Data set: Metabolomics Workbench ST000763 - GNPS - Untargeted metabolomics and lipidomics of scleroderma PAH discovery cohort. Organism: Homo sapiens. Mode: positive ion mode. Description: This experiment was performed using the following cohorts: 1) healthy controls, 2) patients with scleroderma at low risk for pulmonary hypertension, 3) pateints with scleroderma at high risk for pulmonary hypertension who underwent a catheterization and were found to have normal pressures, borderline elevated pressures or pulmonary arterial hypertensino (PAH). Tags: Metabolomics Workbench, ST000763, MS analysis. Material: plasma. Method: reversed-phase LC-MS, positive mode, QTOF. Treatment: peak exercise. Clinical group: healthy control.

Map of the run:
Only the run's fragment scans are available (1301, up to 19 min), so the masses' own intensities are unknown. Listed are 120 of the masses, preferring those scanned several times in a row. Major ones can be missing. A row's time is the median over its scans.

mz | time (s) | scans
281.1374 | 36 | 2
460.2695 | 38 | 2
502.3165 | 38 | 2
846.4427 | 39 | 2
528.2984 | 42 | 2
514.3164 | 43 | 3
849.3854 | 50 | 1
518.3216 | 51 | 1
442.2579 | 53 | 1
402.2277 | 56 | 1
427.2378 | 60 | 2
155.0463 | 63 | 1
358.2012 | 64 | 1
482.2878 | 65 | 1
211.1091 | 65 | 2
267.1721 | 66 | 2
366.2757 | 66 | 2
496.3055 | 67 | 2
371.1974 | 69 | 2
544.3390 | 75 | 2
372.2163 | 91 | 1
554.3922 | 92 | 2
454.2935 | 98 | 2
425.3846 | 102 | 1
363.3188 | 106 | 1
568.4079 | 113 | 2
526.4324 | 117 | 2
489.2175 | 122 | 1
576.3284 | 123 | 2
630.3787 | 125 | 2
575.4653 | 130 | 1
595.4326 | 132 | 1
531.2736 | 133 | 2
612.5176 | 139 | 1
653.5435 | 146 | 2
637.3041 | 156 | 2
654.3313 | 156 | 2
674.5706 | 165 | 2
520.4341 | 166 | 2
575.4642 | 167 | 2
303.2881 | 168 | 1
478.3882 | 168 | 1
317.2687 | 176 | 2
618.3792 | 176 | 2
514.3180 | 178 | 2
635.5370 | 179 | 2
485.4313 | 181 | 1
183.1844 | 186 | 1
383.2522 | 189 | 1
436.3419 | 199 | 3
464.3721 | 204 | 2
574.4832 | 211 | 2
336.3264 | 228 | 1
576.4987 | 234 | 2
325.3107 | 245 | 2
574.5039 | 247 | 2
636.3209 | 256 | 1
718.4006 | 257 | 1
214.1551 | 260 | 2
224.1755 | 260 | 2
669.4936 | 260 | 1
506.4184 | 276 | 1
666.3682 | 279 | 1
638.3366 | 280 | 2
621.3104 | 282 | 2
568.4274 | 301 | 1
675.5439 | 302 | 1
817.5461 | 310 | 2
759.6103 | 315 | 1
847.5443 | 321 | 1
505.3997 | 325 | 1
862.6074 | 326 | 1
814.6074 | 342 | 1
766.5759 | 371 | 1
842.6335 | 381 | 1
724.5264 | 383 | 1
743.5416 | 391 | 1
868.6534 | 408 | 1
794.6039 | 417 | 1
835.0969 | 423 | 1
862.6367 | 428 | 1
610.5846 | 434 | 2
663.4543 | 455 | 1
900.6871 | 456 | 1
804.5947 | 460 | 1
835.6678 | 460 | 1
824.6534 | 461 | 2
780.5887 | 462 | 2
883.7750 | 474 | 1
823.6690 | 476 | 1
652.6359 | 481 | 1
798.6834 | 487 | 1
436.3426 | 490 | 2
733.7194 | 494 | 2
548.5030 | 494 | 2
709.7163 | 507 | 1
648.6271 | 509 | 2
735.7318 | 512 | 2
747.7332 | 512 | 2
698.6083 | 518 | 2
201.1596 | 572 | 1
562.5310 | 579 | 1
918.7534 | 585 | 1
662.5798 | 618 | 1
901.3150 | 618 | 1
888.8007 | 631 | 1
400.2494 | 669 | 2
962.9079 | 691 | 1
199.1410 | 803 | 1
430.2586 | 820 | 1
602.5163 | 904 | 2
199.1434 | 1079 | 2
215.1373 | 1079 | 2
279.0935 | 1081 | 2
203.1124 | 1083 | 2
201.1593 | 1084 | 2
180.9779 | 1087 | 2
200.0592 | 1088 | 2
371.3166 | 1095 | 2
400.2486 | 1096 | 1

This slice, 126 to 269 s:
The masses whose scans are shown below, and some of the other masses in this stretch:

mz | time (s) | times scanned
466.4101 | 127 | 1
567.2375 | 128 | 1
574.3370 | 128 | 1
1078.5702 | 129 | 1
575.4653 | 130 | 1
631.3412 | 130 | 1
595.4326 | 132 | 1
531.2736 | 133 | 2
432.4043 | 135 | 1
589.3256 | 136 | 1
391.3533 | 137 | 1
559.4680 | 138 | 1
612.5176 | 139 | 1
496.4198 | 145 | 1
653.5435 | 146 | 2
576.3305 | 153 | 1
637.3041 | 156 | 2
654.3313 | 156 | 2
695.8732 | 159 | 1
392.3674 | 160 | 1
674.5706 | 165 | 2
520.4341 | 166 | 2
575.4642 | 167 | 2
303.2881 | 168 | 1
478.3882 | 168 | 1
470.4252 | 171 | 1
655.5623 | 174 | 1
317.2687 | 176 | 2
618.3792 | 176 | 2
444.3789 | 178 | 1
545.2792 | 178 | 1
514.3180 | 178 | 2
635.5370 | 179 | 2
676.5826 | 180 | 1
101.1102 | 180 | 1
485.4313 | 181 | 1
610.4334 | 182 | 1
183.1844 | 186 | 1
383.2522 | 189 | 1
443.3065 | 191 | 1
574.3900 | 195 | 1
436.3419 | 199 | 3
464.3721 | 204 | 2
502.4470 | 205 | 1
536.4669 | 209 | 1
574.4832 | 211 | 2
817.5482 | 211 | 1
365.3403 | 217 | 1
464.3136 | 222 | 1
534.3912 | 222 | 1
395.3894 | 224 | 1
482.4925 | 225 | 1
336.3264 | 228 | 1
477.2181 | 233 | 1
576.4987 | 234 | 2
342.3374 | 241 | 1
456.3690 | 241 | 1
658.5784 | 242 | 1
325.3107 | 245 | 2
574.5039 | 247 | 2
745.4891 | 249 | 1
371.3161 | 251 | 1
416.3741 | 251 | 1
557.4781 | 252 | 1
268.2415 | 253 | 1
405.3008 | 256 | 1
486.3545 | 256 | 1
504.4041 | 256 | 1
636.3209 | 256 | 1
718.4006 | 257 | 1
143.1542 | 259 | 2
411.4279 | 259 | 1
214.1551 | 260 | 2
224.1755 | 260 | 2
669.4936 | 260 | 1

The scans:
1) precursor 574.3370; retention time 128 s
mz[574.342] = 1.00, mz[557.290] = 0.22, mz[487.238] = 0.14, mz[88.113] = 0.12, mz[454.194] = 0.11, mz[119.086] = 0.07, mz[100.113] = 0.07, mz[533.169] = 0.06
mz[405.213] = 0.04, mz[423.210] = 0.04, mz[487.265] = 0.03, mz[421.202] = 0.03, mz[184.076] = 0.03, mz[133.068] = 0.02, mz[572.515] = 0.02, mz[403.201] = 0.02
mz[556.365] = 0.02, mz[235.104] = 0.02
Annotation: By mass alone: 119.086 C9H11+, 100.113 C6H14N+, 88.113 C5H14N+.

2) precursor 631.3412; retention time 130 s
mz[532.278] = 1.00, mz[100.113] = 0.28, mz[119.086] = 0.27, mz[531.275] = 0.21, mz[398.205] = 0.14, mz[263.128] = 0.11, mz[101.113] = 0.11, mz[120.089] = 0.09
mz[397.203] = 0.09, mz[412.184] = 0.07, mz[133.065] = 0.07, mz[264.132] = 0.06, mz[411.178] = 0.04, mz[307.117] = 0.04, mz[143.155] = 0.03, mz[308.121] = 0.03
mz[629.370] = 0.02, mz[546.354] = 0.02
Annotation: By mass alone: 119.086 C9H11+, 100.113 C6H14N+.

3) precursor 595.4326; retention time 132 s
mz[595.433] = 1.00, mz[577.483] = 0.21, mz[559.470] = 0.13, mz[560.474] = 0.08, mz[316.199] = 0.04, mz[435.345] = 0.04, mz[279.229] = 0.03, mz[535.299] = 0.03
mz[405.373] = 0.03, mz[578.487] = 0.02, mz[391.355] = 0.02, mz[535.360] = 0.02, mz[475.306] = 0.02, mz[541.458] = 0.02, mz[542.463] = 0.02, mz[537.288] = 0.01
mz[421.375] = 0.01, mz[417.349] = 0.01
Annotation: Tentative composition C36H60NaO5+. Another ion of the same compound would help confirm this.

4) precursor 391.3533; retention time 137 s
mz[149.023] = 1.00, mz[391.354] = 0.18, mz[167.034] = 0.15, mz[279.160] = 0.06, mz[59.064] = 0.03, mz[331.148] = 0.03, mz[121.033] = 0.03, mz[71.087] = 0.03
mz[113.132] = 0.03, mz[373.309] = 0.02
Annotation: Tentative composition C21H47N2O4+. Another ion of the same compound would help confirm this.

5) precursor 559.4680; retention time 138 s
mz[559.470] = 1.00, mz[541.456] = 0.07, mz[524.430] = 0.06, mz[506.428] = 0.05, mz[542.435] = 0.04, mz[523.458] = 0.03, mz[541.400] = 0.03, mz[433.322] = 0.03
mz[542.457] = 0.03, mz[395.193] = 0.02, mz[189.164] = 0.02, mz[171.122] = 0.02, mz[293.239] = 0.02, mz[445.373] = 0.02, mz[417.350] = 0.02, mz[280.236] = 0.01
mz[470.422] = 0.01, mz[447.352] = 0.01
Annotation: Formula candidates: C31H63N2O6+, score 0.48.

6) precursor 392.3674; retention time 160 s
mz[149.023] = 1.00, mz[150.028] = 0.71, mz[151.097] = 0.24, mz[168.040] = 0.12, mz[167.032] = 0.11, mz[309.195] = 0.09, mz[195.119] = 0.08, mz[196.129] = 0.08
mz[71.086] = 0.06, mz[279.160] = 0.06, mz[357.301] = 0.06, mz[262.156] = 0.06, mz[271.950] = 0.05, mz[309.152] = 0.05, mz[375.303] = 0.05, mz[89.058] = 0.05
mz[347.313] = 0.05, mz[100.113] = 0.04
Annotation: By mass alone: 168.040 C6H6N3O3+, 71.086 C5H11+.

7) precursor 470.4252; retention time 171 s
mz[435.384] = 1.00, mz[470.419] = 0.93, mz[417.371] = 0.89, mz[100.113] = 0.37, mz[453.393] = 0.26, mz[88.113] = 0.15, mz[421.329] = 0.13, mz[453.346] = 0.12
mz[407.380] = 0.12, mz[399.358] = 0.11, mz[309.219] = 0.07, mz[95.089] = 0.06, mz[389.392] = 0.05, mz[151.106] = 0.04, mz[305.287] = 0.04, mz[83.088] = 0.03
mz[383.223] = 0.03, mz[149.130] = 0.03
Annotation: By mass alone: 100.113 C6H14N+, 88.113 C5H14N+.

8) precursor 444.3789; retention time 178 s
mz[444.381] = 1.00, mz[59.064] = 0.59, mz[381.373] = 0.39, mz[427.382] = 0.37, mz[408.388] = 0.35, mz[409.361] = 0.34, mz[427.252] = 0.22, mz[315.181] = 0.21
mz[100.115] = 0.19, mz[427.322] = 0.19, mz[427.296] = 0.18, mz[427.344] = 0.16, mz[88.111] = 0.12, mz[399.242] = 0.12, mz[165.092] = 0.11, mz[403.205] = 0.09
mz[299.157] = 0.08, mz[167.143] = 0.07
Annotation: By mass alone: 88.111 C5H14N+.

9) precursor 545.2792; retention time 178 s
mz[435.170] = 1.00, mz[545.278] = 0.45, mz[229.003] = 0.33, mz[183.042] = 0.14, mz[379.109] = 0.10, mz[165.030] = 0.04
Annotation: Formula candidates: C27H47O7P2+, score 0.31; C32H43NaO4P+, score 0.08.

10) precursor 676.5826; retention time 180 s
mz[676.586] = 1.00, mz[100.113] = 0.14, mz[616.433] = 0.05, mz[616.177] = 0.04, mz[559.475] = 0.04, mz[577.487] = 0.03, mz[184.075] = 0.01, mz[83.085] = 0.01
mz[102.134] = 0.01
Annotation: By mass alone: 100.113 C6H14N+, 83.085 C6H11+.

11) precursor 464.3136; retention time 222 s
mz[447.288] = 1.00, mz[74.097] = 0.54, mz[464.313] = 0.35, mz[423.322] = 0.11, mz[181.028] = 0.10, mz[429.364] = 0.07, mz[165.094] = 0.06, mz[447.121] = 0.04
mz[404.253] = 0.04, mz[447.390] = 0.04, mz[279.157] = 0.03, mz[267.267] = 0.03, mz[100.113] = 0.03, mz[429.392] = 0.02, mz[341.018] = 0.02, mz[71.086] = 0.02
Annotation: Formula candidates: C23H47NO6P+, score 0.62; C30H42NO3+, score 0.20; C25H42N3O5+, score 0.17. Under C23H47NO6P+: assigned product ions: 447.288 C23H44O6P+, 74.097 C4H12N+. Mass differences fit NH3 to 447.288.

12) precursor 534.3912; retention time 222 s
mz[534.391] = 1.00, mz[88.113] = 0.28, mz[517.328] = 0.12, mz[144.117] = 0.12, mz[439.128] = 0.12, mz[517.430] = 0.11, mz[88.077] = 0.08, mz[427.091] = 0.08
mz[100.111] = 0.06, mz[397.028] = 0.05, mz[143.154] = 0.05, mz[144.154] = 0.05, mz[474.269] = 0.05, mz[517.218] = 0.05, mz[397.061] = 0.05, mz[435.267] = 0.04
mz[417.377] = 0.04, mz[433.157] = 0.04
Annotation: By mass alone: 143.154 C8H19N2+, 88.113 C5H14N+.

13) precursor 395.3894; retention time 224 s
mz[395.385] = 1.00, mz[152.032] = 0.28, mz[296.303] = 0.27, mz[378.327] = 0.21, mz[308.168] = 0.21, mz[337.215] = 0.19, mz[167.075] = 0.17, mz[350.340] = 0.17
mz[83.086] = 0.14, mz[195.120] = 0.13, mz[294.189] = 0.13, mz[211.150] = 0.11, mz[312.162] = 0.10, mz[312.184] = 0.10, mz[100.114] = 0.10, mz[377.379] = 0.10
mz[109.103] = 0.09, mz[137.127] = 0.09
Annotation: Mass differences fit H2O to 377.379. By mass alone: 83.086 C6H11+.

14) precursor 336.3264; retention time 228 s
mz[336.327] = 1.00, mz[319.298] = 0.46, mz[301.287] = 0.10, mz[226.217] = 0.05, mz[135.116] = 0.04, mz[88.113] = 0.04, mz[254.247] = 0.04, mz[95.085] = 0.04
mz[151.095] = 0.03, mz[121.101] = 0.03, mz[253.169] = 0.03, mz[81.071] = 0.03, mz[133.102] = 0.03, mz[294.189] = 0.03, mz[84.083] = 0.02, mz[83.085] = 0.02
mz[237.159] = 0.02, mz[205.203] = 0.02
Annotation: Ion formula C22H42NO+; adduct and structure open. A better scan would help confirm this.

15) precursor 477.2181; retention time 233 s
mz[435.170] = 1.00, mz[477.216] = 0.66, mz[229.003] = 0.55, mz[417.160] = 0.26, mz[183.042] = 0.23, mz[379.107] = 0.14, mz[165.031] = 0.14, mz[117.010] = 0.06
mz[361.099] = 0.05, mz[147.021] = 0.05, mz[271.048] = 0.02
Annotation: Tentative composition C22H39O7P2+. Likely class: Benzene and substituted derivatives.
Peak formulas, by exact mass:
- m/z 147.021 C5H8O3P+
- m/z 165.031 C5H10O4P+
- m/z 229.003 C5H11O6P2+
- m/z 361.099 C15H23O6P2+
- m/z 379.107 C15H25O7P2+
- m/z 417.160 C19H31O6P2+
- m/z 435.170 C19H33O7P2+
- m/z 477.216 C22H39O7P2+ precursor

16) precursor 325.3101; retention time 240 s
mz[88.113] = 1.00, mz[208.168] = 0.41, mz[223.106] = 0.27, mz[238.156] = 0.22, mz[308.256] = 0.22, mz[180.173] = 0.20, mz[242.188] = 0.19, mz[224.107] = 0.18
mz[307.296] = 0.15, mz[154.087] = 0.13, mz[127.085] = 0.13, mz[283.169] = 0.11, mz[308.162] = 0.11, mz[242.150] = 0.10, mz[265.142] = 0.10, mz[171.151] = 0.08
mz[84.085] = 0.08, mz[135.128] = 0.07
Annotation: Tentative composition C21H41O2+. A better scan would help confirm this.

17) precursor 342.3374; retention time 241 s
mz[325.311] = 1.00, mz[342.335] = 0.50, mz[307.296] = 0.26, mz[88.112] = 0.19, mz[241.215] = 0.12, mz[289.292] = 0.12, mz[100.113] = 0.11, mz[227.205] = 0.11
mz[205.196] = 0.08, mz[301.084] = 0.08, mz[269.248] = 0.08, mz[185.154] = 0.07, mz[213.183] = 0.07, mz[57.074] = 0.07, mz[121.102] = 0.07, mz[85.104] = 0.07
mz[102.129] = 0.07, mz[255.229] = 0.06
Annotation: Tentative composition C21H44NO2+.
Peak formulas, by exact mass:
- m/z 121.102 C9H13+
- m/z 185.154 C11H21O2+
- m/z 269.248 C17H33O2+
- m/z 325.311 C21H41O2+
- m/z 342.335 C21H44NO2+ precursor

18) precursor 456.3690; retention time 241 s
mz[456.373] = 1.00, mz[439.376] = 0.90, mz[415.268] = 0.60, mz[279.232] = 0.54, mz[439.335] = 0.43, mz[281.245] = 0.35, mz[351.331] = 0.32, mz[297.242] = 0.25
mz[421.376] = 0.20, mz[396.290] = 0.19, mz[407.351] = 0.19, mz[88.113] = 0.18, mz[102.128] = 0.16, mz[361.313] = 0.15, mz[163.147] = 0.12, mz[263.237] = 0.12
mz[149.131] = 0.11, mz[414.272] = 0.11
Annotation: By mass alone: 102.128 C6H16N+, 88.113 C5H14N+.

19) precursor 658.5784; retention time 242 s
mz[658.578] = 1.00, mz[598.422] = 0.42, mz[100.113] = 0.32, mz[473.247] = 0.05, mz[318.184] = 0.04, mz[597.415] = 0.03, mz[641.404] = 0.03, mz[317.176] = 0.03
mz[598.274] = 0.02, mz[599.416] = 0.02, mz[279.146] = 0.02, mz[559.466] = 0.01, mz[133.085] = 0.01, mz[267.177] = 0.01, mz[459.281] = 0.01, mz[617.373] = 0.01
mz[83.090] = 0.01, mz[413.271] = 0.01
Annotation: Tentative composition C42H76NO4+. A better scan would help confirm this.

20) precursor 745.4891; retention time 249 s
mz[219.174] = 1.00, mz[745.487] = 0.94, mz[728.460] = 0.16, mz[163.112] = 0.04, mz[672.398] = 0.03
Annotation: Tentatively CC(C)(C)c1cc(Cn2c(=O)n(Cc3cc(C(C)(C)C)c(O)c(C(C)(C)C)c3)c(=O)n(Cc3cc(C(C)(C)C)c(O)c(C(C)(C)C)c3)c2=O)ccc1O (C44H61N3O6, [M+NH4]+). Likely class: Benzene and substituted derivatives.
Structure candidates for C44H61N3O6 [M+NH4]+, most likely first:
- CC(C)(C)c1cc(Cn2c(=O)n(Cc3cc(C(C)(C)C)c(O)c(C(C)(C)C)c3)c(=O)n(Cc3cc(C(C)(C)C)c(O)c(C(C)(C)C)c3)c2=O)ccc1O: 67%
- not listed: 33%
Peak formulas, by exact mass:
- m/z 163.112 C11H15O+
- m/z 219.174 C15H23O+
- m/z 745.487 C44H65N4O6+ precursor

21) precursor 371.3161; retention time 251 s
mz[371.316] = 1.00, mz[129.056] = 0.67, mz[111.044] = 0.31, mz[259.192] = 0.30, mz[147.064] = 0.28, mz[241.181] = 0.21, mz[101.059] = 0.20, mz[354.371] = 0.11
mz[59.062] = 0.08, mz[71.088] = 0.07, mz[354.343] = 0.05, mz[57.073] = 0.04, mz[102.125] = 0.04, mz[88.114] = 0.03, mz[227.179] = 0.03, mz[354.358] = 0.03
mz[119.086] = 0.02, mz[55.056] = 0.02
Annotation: Ion formula C22H43O4+; adduct and structure open. A better scan would help confirm this.

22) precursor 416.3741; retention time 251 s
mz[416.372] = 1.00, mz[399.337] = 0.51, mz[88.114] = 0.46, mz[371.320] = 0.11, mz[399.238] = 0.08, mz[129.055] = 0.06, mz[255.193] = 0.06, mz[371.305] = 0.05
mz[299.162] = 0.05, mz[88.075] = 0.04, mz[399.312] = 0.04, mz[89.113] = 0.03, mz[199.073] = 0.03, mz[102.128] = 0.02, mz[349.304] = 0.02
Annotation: Tentative composition C24H50NO4+. A better scan would help confirm this.

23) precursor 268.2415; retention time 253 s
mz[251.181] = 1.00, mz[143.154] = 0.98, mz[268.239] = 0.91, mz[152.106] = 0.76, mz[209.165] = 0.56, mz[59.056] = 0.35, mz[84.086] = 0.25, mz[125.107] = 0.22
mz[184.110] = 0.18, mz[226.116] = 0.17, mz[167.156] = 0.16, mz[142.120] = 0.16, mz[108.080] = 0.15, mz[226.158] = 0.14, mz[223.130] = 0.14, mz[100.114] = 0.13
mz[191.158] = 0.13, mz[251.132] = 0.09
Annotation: No annotation.

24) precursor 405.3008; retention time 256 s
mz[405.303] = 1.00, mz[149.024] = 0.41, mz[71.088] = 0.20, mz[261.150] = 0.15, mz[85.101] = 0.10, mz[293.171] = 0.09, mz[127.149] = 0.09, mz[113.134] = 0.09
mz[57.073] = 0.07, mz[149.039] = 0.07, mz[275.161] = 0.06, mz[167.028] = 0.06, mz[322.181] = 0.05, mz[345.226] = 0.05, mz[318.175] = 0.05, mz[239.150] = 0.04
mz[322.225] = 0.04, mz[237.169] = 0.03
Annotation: Ion C25H41O4+, likely [M+H]+ of C25H40O4; structure open. A better scan would help confirm this.
Structure candidates for C25H40O4 [M+H]+, most likely first:
- CC(C)CCCCCCOC(=O)c1ccccc1C(=O)OCCCCCC(C)C: 5%
- 2-O-(6-methylheptyl) 1-O-nonyl benzene-1,2-dicarboxylate, CCCCCCCCCOC(=O)c1ccccc1C(=O)OCCCCCC(C)C: 4%
- 1-O-nonyl 2-O-octan-4-yl benzene-1,2-dicarboxylate, CCCCCCCCCOC(=O)c1ccccc1C(=O)OC(CCC)CCCC: 3%
- 2-O-nonan-2-yl 1-O-octyl benzene-1,2-dicarboxylate, CCCCCCCCOC(=O)c1ccccc1C(=O)OC(C)CCCCCCC: 3%
- 1-O-decyl 2-O-heptan-3-yl benzene-1,2-dicarboxylate, CCCCCCCCCCOC(=O)c1ccccc1C(=O)OC(CC)CCCC: 3%
- not listed: 82%
Peak formulas, by exact mass:
- m/z 85.101 C6H13+
- m/z 127.149 C9H19+
- m/z 149.024 C8H5O3+
- m/z 261.150 C16H21O3+
- m/z 405.303 C25H41O4+ precursor

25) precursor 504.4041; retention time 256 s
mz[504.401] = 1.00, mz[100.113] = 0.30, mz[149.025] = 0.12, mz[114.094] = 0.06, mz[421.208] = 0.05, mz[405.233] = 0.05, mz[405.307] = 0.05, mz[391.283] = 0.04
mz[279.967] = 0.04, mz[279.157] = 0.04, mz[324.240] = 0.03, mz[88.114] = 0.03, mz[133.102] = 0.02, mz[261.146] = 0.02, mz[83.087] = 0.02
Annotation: By mass alone: 133.102 C10H13+, 100.113 C6H14N+.

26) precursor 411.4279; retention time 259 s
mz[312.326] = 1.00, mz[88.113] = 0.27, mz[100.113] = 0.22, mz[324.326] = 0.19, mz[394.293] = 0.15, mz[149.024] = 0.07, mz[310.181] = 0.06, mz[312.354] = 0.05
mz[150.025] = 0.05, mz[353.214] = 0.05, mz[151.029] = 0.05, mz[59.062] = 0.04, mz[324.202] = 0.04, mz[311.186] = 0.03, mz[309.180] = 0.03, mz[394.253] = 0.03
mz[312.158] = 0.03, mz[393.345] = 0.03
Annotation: Tentative composition C26H55N2O+. A better scan would help confirm this.
Structure candidates for C26H55N2O [M]+, most likely first:
- dimethyl-[3-(octadecanoylamino)propyl]-propylazanium, CCCCCCCCCCCCCCCCCC(=O)NCCC[N+](C)(C)CCC: 6%
- diethyl-methyl-[3-(octadecanoylamino)propyl]azanium, CCCCCCCCCCCCCCCCCC(=O)NCCC[N+](C)(CC)CC: 5%
- not listed: 89%
Peak formulas, by exact mass:
- m/z 88.113 C5H14N+
- m/z 312.326 C20H42NO+
- m/z 324.326 C21H42NO+

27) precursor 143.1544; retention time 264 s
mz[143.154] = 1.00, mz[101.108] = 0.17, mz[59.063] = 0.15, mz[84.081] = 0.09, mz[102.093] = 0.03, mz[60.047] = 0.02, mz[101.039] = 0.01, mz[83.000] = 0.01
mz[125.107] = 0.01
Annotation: Ion C8H19N2+, likely [M+H]+ of C8H18N2; structure open.
Structure candidates for C8H18N2 [M+H]+, most likely first:
- N,N'-di(propan-2-yl)ethene-1,2-diamine, CC(C)NC=CNC(C)C: 6%
- N,N'-di(propan-2-yl)ethanimidamide, CC(=NC(C)C)NC(C)C: 6%
- not listed: 88%
Peak formulas, by exact mass:
- m/z 84.081 C5H10N+
- m/z 101.108 C5H13N2+
- m/z 143.154 C8H19N2+ precursor

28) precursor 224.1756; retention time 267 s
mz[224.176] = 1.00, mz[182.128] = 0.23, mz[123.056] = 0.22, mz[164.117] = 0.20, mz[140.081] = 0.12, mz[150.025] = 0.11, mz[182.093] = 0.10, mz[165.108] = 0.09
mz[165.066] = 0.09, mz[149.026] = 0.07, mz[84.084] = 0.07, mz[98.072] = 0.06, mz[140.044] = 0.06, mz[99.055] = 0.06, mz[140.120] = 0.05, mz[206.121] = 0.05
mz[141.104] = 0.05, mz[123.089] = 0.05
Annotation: By mass alone: 123.056 C6H7N2O+, 99.055 C4H7N2O+.

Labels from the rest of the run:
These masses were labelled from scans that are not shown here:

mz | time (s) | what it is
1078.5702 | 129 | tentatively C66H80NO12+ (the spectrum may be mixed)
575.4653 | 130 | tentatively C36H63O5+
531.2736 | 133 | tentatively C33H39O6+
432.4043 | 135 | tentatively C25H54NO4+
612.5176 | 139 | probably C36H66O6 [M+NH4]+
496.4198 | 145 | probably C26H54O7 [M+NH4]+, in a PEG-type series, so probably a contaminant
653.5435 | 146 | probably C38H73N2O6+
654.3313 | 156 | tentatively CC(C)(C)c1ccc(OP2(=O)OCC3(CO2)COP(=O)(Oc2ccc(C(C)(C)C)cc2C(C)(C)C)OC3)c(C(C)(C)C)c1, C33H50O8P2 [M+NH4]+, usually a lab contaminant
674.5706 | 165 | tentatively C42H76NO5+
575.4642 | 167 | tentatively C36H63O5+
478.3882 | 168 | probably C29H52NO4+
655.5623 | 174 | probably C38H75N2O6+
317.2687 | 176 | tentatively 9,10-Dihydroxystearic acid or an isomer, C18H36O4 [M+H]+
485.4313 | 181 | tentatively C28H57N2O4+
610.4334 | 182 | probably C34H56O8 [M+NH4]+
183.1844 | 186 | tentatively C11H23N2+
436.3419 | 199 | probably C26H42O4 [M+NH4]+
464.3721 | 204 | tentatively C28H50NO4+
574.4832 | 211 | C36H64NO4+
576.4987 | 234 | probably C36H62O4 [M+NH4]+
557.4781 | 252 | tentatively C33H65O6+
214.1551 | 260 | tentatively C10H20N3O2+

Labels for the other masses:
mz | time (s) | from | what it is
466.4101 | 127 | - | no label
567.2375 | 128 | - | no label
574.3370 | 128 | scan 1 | no label
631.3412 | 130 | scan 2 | no label
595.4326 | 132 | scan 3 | tentatively C36H60NaO5+
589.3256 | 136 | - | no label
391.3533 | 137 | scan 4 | tentatively C21H47N2O4+
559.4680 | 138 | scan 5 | no label
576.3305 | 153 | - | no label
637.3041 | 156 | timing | probably [M+H]+ of the molecule that gives 654.3313 (C33H50O8P2), usually a lab contaminant
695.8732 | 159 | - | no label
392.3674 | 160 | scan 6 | no label
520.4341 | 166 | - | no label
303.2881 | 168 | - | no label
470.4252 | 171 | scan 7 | no label
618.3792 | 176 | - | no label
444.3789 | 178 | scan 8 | no label
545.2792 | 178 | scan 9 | no label
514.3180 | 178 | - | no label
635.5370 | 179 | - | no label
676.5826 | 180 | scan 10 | no label
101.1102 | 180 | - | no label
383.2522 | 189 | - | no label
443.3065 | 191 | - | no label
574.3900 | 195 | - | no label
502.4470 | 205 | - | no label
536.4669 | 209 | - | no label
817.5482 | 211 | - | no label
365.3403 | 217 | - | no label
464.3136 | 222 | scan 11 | no label
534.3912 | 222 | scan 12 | no label
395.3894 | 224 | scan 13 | no label
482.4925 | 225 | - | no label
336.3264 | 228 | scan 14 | probably C22H42NO+
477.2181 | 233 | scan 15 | tentatively C22H39O7P2+
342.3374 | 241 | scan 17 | tentatively C21H44NO2+
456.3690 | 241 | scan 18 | no label
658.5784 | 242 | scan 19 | tentatively C42H76NO4+
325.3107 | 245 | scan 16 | tentatively C21H41O2+
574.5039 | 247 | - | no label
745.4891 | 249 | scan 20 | tentatively CC(C)(C)c1cc(Cn2c(=O)n(Cc3cc(C(C)(C)C)c(O)c(C(C)(C)C)c3)c(=O)n(Cc3cc(C(C)(C)C)c(O)c(C(C)(C)C)c3)c2=O)ccc1O, C44H61N3O6 [M+NH4]+, usually a lab contaminant
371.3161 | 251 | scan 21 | probably C22H43O4+
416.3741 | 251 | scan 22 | tentatively C24H50NO4+
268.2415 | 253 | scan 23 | no label
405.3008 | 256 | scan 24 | probably C25H40O4 [M+H]+
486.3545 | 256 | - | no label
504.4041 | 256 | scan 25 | no label
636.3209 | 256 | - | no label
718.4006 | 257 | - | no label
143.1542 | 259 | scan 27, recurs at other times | probably C8H18N2 [M+H]+ (perhaps background, or a peak's tail)
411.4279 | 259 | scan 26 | tentatively C26H55N2O+
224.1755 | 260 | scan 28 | no label
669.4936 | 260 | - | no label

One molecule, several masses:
- At 156 s, 2 masses probably come from one molecule, tentatively CC(C)(C)c1ccc(OP2(=O)OCC3(CO2)COP(=O)(Oc2ccc(C(C)(C)C)cc2C(C)(C)C)OC3)c(C(C)(C)C)c1 (C33H50O8P2), usually a lab contaminant: 654.3313 [M+NH4]+ and 637.3041 [M+H]+.